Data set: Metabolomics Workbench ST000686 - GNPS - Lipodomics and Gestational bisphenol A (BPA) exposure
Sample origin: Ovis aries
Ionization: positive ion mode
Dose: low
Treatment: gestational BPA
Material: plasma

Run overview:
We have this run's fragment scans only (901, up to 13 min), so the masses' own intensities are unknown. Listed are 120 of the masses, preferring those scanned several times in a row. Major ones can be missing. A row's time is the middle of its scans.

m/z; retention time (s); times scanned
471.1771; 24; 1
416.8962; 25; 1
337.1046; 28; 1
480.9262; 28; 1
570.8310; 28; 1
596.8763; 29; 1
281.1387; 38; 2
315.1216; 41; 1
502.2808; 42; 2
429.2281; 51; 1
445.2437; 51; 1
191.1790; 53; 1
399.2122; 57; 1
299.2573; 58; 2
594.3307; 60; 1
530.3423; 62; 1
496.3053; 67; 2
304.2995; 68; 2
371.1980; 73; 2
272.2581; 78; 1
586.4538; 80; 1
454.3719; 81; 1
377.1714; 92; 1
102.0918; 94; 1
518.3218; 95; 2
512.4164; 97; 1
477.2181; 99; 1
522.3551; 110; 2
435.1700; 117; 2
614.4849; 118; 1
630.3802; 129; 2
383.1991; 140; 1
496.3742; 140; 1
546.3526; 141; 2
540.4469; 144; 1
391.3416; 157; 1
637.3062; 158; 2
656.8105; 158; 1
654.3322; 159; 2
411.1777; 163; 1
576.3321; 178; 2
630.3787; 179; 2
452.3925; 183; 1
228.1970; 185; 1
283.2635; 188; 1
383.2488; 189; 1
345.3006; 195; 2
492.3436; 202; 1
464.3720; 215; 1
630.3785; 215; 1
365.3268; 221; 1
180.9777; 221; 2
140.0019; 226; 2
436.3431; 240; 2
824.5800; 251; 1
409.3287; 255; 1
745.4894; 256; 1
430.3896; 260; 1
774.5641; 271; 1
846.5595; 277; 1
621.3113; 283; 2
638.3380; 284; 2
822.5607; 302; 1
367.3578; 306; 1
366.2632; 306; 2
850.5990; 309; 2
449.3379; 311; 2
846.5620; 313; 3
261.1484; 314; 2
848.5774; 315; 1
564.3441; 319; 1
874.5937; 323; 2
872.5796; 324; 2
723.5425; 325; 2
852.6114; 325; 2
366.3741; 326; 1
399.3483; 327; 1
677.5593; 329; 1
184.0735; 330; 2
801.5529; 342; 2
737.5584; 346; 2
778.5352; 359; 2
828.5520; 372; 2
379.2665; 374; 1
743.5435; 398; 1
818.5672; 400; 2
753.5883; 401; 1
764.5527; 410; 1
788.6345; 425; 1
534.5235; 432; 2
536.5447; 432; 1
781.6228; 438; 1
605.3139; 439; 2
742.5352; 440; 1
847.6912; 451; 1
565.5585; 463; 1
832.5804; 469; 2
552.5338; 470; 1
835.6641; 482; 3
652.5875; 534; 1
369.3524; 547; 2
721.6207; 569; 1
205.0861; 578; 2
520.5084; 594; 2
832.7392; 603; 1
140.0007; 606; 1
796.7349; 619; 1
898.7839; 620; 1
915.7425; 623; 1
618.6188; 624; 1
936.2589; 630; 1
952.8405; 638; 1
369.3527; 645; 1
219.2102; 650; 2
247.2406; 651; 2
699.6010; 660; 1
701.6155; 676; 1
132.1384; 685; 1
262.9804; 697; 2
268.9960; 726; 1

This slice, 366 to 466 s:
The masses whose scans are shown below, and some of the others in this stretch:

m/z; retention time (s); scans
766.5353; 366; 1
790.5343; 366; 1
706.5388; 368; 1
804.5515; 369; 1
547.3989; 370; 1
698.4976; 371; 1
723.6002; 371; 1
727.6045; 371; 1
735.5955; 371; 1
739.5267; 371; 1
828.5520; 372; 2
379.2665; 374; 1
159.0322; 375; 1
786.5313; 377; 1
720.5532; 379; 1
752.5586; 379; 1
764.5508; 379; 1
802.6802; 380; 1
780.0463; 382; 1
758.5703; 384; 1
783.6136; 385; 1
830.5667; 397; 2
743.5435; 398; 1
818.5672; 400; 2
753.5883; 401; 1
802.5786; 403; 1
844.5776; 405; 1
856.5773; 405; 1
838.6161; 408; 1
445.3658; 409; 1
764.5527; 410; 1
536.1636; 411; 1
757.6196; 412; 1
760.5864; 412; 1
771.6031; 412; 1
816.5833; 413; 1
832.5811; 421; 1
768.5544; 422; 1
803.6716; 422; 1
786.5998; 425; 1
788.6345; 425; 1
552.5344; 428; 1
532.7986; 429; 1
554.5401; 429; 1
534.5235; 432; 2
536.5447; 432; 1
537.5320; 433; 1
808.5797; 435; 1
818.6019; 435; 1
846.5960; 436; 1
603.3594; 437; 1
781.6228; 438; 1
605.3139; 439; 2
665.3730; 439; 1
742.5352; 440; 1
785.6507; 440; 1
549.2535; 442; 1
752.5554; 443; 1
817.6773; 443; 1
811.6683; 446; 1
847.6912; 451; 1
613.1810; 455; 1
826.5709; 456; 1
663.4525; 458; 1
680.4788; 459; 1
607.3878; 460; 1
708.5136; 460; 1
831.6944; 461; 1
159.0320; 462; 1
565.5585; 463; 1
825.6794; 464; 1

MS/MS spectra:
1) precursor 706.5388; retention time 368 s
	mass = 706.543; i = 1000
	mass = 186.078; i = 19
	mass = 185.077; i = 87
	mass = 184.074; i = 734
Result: C38H77NO8P+; most likely C38H76NO8P as [M+H]+. No structure assigned. (p = 0.97). Likely class: Glycerophospholipids.
Peak assignments: 706.543 = precursor; 184.074 = C5H15NO4P+

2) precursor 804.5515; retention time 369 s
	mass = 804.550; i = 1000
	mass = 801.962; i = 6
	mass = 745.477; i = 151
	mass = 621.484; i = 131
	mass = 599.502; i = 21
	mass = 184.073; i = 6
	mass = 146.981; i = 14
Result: C44H80NNaO8P+; most likely C44H80NO8P as [M+Na]+. No structure assigned. (p = 0.92). Likely class: Glycerophospholipids.
Peak assignments: 804.550 = precursor; 745.477 = C41H71NaO8P+ (C3H9N lost); 146.981 = C2H5NaO4P+

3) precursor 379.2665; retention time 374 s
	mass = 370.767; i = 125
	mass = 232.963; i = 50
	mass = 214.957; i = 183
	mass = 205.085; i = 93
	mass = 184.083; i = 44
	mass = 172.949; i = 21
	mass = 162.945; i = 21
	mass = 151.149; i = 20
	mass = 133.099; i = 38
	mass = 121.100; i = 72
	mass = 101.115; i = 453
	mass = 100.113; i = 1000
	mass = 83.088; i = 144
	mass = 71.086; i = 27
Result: C22H36NO4+; most likely C22H35NO4 as [M+H]+. No structure assigned. What was isolated is the M+1 isotope of that ion. (p = 0.72)

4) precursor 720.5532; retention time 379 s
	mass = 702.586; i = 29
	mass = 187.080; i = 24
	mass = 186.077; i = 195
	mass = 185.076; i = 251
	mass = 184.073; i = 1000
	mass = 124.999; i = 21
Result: Lipid: PC 31:0 (C39H78NO8P, [M+H]+). Only the total of carbons and double bonds is known.
Peak assignments: 184.073 = C5H15NO4P+

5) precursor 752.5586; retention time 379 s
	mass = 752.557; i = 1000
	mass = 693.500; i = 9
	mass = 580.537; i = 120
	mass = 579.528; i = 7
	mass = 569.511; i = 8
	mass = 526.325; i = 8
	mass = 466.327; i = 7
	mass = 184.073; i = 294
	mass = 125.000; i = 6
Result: Ion formula probably C43H79NO7P+. (p = 0.81). Likely class: Glycerophospholipids.
Peak assignments: 752.557 = precursor; 184.073 = C5H15NO4P+

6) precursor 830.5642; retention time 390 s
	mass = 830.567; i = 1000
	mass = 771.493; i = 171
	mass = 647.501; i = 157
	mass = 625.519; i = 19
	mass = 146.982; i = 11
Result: C46H82NNaO8P+; most likely C46H82NO8P as [M+Na]+. No structure assigned. (p = 0.72). Likely class: Glycerophospholipids. A better scan would help confirm this.
Peak assignments: 830.567 = precursor; 771.493 = C43H73NaO8P+ (C3H9N lost); 146.982 = C2H5NaO4P+

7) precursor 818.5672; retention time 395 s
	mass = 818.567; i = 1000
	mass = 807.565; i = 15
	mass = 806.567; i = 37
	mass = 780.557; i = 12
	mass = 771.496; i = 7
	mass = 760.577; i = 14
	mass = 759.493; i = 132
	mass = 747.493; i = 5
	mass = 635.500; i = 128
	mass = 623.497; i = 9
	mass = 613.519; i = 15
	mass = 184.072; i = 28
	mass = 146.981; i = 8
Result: C45H82NNaO8P+; most likely C45H82NO8P as [M+Na]+. No structure assigned. A better scan would help confirm this. (p = 0.77).
Peak assignments: 818.567 = precursor; 759.493 = C42H73NaO8P+ (C3H9N lost); 146.981 = C2H5NaO4P+

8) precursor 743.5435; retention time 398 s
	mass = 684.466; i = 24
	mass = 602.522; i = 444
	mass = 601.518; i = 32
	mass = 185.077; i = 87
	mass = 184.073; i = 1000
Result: The ion is C41H77NO8P+. (p = 0.93) Likely class: Glycerophospholipids. What was isolated is the M+1 isotope of that ion.

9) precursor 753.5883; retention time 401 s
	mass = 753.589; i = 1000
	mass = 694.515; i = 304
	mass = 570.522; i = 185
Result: Likely the lipid SM 36:1;O2 (C41H83N2O6P, [M+Na]+). (p = 0.90).
Peak assignments: 753.589 = precursor; 694.515 = C38H74NNaO6P+ (C3H9N lost)

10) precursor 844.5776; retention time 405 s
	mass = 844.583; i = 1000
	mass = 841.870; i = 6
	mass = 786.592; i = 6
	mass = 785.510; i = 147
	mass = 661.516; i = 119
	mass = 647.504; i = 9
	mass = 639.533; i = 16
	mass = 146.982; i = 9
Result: Ion formula probably C47H84NNaO8P+.
Peak assignments: 844.583 = precursor; 785.510 = C44H75NaO8P+ (C3H9N lost); 146.982 = C2H5NaO4P+

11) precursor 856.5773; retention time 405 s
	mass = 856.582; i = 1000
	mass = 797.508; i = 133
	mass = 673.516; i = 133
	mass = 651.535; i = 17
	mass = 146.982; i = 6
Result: C48H84NNaO8P+; most likely C48H84NO8P as [M+Na]+. No structure assigned. (p = 0.88).
Peak assignments: 856.582 = precursor; 797.508 = C45H75NaO8P+ (C3H9N lost); 146.982 = C2H5NaO4P+

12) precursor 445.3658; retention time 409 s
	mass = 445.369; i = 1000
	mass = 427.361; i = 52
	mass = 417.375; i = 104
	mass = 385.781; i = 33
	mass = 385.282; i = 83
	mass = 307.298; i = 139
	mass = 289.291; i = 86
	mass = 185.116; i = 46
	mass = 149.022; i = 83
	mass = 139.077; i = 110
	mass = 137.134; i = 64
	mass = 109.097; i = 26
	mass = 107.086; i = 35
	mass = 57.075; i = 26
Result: The ion is C29H49O3+. A better scan would help confirm this.

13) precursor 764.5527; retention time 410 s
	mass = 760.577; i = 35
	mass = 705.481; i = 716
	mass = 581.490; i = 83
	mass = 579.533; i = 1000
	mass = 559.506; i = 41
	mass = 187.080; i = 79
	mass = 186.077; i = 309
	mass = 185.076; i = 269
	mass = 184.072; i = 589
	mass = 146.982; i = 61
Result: Ion formula probably C42H80NNaO7P+. (p = 0.65). Likely class: Glycerophospholipids.
Peak assignments: 705.481 = C39H71NaO7P+ (C3H9N lost); 186.077 = C8H12NO4+; 146.982 = C2H5NaO4P+

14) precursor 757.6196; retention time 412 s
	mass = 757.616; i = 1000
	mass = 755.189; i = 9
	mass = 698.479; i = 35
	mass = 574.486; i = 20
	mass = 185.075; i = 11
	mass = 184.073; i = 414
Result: Lipid: SM 38:2;O2 (C43H85N2O6P, [M+H]+). Only the total of carbons and double bonds is known.
Peak assignments: 757.616 = precursor; 184.073 = C5H15NO4P+

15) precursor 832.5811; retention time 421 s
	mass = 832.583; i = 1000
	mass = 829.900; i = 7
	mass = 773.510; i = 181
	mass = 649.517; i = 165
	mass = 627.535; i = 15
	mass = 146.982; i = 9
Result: C46H84NNaO8P+; most likely C46H84NO8P as [M+Na]+. No structure assigned. (p = 0.80). Likely class: Glycerophospholipids.
Peak assignments: 832.583 = precursor; 773.510 = C43H75NaO8P+ (C3H9N lost); 146.982 = C2H5NaO4P+

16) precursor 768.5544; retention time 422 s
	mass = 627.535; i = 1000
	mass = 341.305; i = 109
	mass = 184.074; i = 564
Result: The ion is C43H79NO8P+. (p = 0.99). Likely class: Glycerophospholipids.
Peak assignments: 627.535 = C41H71O4+ (C2H8NO4P lost); 341.305 = C21H41O3+; 184.074 = C5H15NO4P+

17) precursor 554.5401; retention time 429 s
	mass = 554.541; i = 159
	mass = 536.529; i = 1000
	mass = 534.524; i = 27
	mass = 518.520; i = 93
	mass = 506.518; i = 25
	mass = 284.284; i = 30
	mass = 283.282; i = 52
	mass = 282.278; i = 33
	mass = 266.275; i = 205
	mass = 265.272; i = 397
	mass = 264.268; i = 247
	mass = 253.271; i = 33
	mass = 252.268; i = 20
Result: Ion formula probably C35H70NO3+. What was isolated is the M+2 isotope of that ion.

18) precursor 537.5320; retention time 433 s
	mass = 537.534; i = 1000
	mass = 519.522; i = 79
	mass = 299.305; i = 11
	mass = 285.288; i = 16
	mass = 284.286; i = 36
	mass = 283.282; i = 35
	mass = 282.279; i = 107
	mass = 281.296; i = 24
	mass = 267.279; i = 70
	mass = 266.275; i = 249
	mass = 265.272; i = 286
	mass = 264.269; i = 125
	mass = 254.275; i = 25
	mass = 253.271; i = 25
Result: Ion formula probably C34H69N2O2+.

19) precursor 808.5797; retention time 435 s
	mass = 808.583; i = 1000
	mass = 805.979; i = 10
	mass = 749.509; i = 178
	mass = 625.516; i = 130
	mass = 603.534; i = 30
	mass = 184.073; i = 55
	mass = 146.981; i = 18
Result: Ion formula probably C44H84NNaO8P+. (p = 0.64).
Peak assignments: 808.583 = precursor; 749.509 = C41H75NaO8P+ (C3H9N lost); 146.981 = C2H5NaO4P+

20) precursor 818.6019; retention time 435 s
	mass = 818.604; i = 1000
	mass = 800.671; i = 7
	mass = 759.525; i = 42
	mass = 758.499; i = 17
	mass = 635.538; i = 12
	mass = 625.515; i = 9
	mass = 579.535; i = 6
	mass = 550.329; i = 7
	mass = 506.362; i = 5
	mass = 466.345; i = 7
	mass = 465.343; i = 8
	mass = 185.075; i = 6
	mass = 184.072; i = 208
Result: Likely the lipid PC O-40:7 (C48H84NO7P, [M+H]+). (p = 0.75).
Peak assignments: 818.604 = precursor; 184.072 = C5H15NO4P+

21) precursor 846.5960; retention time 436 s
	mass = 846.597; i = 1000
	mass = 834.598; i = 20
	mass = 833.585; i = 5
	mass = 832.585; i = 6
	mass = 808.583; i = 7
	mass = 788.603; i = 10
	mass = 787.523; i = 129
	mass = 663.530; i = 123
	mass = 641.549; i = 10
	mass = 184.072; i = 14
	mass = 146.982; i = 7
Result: Ion formula probably C47H86NNaO8P+.
Peak assignments: 846.597 = precursor; 832.585 = C46H84NNaO8P+ (CH2 lost); 787.523 = C44H77NaO8P+ (C3H9N lost); 146.982 = C2H5NaO4P+

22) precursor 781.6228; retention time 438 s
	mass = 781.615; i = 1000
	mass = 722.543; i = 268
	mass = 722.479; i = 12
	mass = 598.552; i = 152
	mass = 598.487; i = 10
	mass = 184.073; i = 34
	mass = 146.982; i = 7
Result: C43H87N2NaO6P+; most likely C43H87N2O6P as [M+Na]+. No structure assigned. (p = 0.90). Likely class: Sphingolipids.
Peak assignments: 781.615 = precursor; 722.543 = C40H78NNaO6P+ (C3H9N lost)

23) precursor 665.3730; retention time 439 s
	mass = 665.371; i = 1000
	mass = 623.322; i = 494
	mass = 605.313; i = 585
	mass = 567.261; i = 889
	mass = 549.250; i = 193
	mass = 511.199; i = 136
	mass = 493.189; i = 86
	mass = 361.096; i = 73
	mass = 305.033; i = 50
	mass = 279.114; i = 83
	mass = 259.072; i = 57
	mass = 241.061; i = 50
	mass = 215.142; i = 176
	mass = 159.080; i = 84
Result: Formula candidates: C36H59O7P2+ 0.38. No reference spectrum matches.

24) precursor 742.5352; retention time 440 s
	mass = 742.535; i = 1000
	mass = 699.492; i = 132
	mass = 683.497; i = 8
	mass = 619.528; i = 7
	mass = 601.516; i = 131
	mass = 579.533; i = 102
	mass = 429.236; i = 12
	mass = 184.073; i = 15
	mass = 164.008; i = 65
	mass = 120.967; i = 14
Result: Ion formula probably C39H78NNaO8P+. (p = 0.87).
Peak assignments: 742.535 = precursor; 699.492 = C37H73NaO8P+ (C2H5N lost); 619.528 = C37H72NaO5+ (C2H6NO3P lost); 601.516 = C37H70NaO4+ (C2H8NO4P lost); 429.236 = C20H39NaO6P+; 164.008 = C2H8NNaO4P+

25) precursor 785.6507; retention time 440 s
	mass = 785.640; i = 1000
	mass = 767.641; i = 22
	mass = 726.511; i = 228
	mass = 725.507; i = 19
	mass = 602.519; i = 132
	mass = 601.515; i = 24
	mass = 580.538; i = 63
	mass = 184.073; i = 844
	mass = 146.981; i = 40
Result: Lipid SM 40:2;O2 (C45H89N2O6P, [M+H]+); chains and positions are not fixed. (p = 0.98).
Peak assignments: 184.073 = C5H15NO4P+

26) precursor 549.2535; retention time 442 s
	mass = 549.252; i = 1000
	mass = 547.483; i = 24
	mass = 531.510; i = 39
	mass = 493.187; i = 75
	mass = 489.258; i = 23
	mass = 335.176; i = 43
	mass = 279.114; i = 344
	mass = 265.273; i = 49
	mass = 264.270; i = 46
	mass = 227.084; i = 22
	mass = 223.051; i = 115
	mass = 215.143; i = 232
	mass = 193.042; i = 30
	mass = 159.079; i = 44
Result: [M+H]+ of C29H42O6P2; a weak lead is CC(C)(C)c1ccc(OP2OCC3(COP(Oc4ccccc4C(C)(C)C)OC3)CO2)c(C(C)(C)C)c1 or something close to it. (p = 0.52). Likely class: Benzene and substituted derivatives.
Peak assignments: 549.252 = precursor; 493.187 = C25H35O6P2+ (C4H8 lost); 279.114 = C15H20O3P+; 223.051 = C11H12O3P+; 215.143 = C15H19O+; 159.079 = C11H11O+

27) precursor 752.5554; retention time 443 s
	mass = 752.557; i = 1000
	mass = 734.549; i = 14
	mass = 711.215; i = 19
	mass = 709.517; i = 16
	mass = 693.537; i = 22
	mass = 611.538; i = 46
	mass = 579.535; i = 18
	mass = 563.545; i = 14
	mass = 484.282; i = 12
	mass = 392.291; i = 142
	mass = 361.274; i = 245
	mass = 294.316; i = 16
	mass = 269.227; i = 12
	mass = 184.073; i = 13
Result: The ion is C43H79NO7P+. (p = 0.99). Likely class: Glycerophospholipids.
Peak assignments: 752.557 = precursor; 734.549 = C43H77NO6P+ (H2O lost); 709.517 = C41H74O7P+ (C2H5N lost); 611.538 = C41H71O3+ (C2H8NO4P lost); 579.535 = C37H71O4+ (C6H8NO3P lost); 484.282 = C25H43NO6P+; 392.291 = C20H43NO4P+; 361.274 = C23H37O3+; 294.316 = C20H40N+; 269.227 = C20H29+; 184.073 = C5H15NO4P+

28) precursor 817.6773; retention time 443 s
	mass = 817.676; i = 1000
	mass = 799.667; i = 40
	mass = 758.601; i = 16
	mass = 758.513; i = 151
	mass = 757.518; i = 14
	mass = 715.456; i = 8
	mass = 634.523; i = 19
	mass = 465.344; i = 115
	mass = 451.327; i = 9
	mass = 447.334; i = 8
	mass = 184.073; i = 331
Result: Likely the lipid SM 41:1;O3 (C46H93N2O7P, [M+H]+). (p = 0.75).
Peak assignments: 817.676 = precursor; 799.667 = C46H92N2O6P+ (H2O lost); 758.601 = C43H85NO7P+ (C3H9N lost); 465.344 = C23H50N2O5P+; 184.073 = C5H15NO4P+

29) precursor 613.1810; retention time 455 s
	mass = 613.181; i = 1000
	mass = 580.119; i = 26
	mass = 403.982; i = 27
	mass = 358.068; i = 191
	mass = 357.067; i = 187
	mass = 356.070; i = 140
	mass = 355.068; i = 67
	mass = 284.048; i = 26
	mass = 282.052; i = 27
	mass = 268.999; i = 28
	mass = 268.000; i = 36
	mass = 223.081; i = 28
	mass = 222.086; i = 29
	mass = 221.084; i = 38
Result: Formula candidates: C33H29N2O10+ 0.14. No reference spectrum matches.

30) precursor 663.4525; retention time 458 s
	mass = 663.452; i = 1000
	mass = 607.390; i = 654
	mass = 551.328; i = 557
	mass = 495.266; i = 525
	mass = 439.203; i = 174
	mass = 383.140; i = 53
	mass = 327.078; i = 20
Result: Tris(2,4-di-tert-butylphenyl)phosphate, C42H63O4P, [M+H]+, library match (level 2). SMILES CC(C)(C)c1ccc(OP(=O)(Oc2ccc(C(C)(C)C)cc2C(C)(C)C)Oc2ccc(C(C)(C)C)cc2C(C)(C)C)c(C(C)(C)C)c1. Belongs to Organic acids and derivatives / Organic phosphoric acids and derivatives.
Peak assignments: 663.452 = precursor; 607.390 = C38H56O4P+ (C4H8 lost); 551.328 = C34H48O4P+ (C8H16 lost); 495.266 = C30H40O4P+ (C12H24 lost); 439.203 = C26H32O4P+; 383.140 = C22H24O4P+

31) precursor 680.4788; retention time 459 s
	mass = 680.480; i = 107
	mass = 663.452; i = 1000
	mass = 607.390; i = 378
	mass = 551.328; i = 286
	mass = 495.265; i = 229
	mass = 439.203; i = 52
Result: Comes out with scan 30, and the two masses fit one molecule, C42H63O4P, as [M+H]+ there and [M+NH4]+ here. Likely Tris(2,4-di-tert-butylphenyl)phosphate, CC(C)(C)c1ccc(OP(=O)(Oc2ccc(C(C)(C)C)cc2C(C)(C)C)Oc2ccc(C(C)(C)C)cc2C(C)(C)C)c(C(C)(C)C)c1 (C42H63O4P, [M+NH4]+). (p = 0.73). Likely class: Organic phosphoric acids and derivatives.
Ranked candidates for C42H63O4P [M+NH4]+: Tris(2,4-di-tert-butylphenyl)phosphate, CC(C)(C)c1ccc(OP(=O)(Oc2ccc(C(C)(C)C)cc2C(C)(C)C)Oc2ccc(C(C)(C)C)cc2C(C)(C)C)c(C(C)(C)C)c1, p=0.73; tris(3,5-ditert-butylphenyl) phosphate, CC(C)(C)c1cc(OP(=O)(Oc2cc(C(C)(C)C)cc(C(C)(C)C)c2)Oc2cc(C(C)(C)C)cc(C(C)(C)C)c2)cc(C(C)(C)C)c1, p=0.04; other, p=0.23
Peak assignments: 680.480 = precursor; 663.452 = C42H64O4P+ (NH3 lost); 607.390 = C38H56O4P+ (C4H11N lost); 551.328 = C34H48O4P+ (C8H19N lost); 495.265 = C30H40O4P+ (C12H27N lost); 439.203 = C26H32O4P+

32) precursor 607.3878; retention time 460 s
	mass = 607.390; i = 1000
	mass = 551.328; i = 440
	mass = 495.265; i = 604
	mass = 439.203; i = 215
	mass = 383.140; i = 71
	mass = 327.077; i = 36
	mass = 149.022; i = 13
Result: C38H56O4P+; most likely C38H55O4P as [M+H]+. No structure assigned. (p = 0.87). Likely class: Organic phosphoric acids and derivatives.
Ranked candidates for C38H55O4P [M+H]+: CC(C)(C)c1ccc(OP(=O)(Oc2ccc(C(C)(C)C)cc2C(C)(C)C)Oc2ccc(C(C)(C)C)cc2C(C)(C)C)cc1 (in silico), p=0.16; (2-tert-butylphenyl) bis(2,4-ditert-butylphenyl) phosphate, CC(C)(C)c1ccc(OP(=O)(Oc2ccccc2C(C)(C)C)Oc2ccc(C(C)(C)C)cc2C(C)(C)C)c(C(C)(C)C)c1, p=0.04; other, p=0.80
Peak assignments: 607.390 = precursor; 551.328 = C34H48O4P+ (C4H8 lost); 495.265 = C30H40O4P+ (C8H16 lost); 439.203 = C26H32O4P+ (C12H24 lost); 383.140 = C22H24O4P+; 327.077 = C18H16O4P+

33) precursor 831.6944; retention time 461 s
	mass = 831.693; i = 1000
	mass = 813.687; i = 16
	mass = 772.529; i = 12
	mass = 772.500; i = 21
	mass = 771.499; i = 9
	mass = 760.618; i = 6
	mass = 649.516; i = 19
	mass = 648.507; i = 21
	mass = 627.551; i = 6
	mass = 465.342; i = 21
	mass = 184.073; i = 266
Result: Tentatively the lipid SM 42:1;O3 (C47H95N2O7P, [M+H]+). (p = 0.54).
Peak assignments: 831.693 = precursor; 813.687 = C47H94N2O6P+ (H2O lost); 649.516 = C36H74O7P+ (C11H22N2 lost); 465.342 = C23H50N2O5P+; 184.073 = C5H15NO4P+

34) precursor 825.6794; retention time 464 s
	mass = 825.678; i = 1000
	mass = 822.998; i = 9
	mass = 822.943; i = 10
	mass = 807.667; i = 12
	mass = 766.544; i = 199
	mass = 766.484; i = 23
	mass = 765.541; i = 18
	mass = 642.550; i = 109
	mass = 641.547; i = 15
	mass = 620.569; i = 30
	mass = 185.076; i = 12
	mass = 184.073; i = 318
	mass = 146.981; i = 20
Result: Tentatively the lipid SM 43:3;O2 (C48H93N2O6P, [M+H]+). (p = 0.64).
Peak assignments: 825.678 = precursor; 620.569 = C36H79NO4P+; 184.073 = C5H15NO4P+

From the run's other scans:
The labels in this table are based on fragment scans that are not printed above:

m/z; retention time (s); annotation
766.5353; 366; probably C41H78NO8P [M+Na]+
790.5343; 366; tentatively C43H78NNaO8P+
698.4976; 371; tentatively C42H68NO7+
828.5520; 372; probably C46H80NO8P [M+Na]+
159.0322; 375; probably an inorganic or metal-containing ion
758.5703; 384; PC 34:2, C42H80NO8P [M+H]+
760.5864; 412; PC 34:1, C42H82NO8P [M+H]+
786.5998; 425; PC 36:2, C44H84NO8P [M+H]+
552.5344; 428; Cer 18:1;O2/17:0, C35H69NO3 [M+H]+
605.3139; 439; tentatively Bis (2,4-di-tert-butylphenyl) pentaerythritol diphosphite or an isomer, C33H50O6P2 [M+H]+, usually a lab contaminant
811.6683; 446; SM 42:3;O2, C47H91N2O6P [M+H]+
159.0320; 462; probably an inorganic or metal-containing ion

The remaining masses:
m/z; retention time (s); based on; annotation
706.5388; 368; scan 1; probably C38H76NO8P [M+H]+
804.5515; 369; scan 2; probably C44H80NO8P [M+Na]+
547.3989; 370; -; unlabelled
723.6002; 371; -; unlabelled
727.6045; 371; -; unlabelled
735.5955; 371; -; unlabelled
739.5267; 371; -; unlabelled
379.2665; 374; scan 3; perhaps an isotope peak of C22H36NO4+
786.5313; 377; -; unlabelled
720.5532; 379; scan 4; PC 31:0, C39H78NO8P [M+H]+
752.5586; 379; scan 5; tentatively C43H79NO7P+
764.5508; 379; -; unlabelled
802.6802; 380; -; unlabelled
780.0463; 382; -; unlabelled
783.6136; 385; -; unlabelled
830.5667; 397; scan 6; probably C46H82NO8P [M+Na]+
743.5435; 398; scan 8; perhaps an isotope peak of C41H77NO8P+
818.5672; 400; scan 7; probably C45H82NO8P [M+Na]+
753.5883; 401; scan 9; likely SM 36:1;O2, C41H83N2O6P [M+Na]+
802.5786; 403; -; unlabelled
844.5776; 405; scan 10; tentatively C47H84NNaO8P+
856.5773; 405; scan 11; probably C48H84NO8P [M+Na]+
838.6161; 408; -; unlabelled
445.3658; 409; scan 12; probably C29H49O3+
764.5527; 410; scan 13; tentatively C42H80NNaO7P+
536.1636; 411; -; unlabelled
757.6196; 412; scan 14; SM 38:2;O2, C43H85N2O6P [M+H]+
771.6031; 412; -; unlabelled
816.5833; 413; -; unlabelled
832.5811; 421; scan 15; probably C46H84NO8P [M+Na]+
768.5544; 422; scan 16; C43H79NO8P+
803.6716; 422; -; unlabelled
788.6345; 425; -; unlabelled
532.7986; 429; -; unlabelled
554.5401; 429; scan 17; perhaps an isotope peak of C35H70NO3+
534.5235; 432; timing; probably [M+H-H2O]+ of the molecule that gives 552.5344 (Cer 18:1;O2/17:0)
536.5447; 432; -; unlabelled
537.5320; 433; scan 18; tentatively C34H69N2O2+
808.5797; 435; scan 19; tentatively C44H84NNaO8P+
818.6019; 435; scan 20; likely PC O-40:7, C48H84NO7P [M+H]+
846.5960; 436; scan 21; tentatively C47H86NNaO8P+
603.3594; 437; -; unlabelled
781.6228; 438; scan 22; probably C43H87N2O6P [M+Na]+
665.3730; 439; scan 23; unlabelled
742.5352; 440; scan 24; tentatively C39H78NNaO8P+
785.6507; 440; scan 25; SM 40:2;O2, C45H89N2O6P [M+H]+
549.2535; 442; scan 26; tentatively CC(C)(C)c1ccc(OP2OCC3(COP(Oc4ccccc4C(C)(C)C)OC3)CO2)c(C(C)(C)C)c1 or an isomer, C29H42O6P2 [M+H]+, usually a lab contaminant
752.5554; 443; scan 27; C43H79NO7P+
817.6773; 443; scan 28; likely SM 41:1;O3, C46H93N2O7P [M+H]+
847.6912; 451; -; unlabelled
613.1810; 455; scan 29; unlabelled
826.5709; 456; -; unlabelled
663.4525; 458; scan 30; putatively Tris(2,4-di-tert-butylphenyl)phosphate, C42H63O4P [M+H]+, usually a lab contaminant
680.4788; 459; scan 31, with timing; probably [M+NH4]+ of the molecule that gives 663.4525 (putatively Tris(2,4-di-tert-butylphenyl)phosphate), usually a lab contaminant
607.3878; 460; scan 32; probably C38H55O4P [M+H]+
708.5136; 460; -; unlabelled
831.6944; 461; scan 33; tentatively SM 42:1;O3, C47H95N2O7P [M+H]+
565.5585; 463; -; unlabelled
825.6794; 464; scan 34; tentatively SM 43:3;O2, C48H93N2O6P [M+H]+

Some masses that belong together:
- At 428 s, 2 masses probably come from one molecule, Cer 18:1;O2/17:0 (C35H69NO3): 552.5344 [M+H]+ and 534.5235 [M+H-H2O]+.
- At 458 s, 2 masses probably come from one molecule, putatively Tris(2,4-di-tert-butylphenyl)phosphate (C42H63O4P), usually a lab contaminant: 663.4525 [M+H]+ and 680.4788 [M+NH4]+.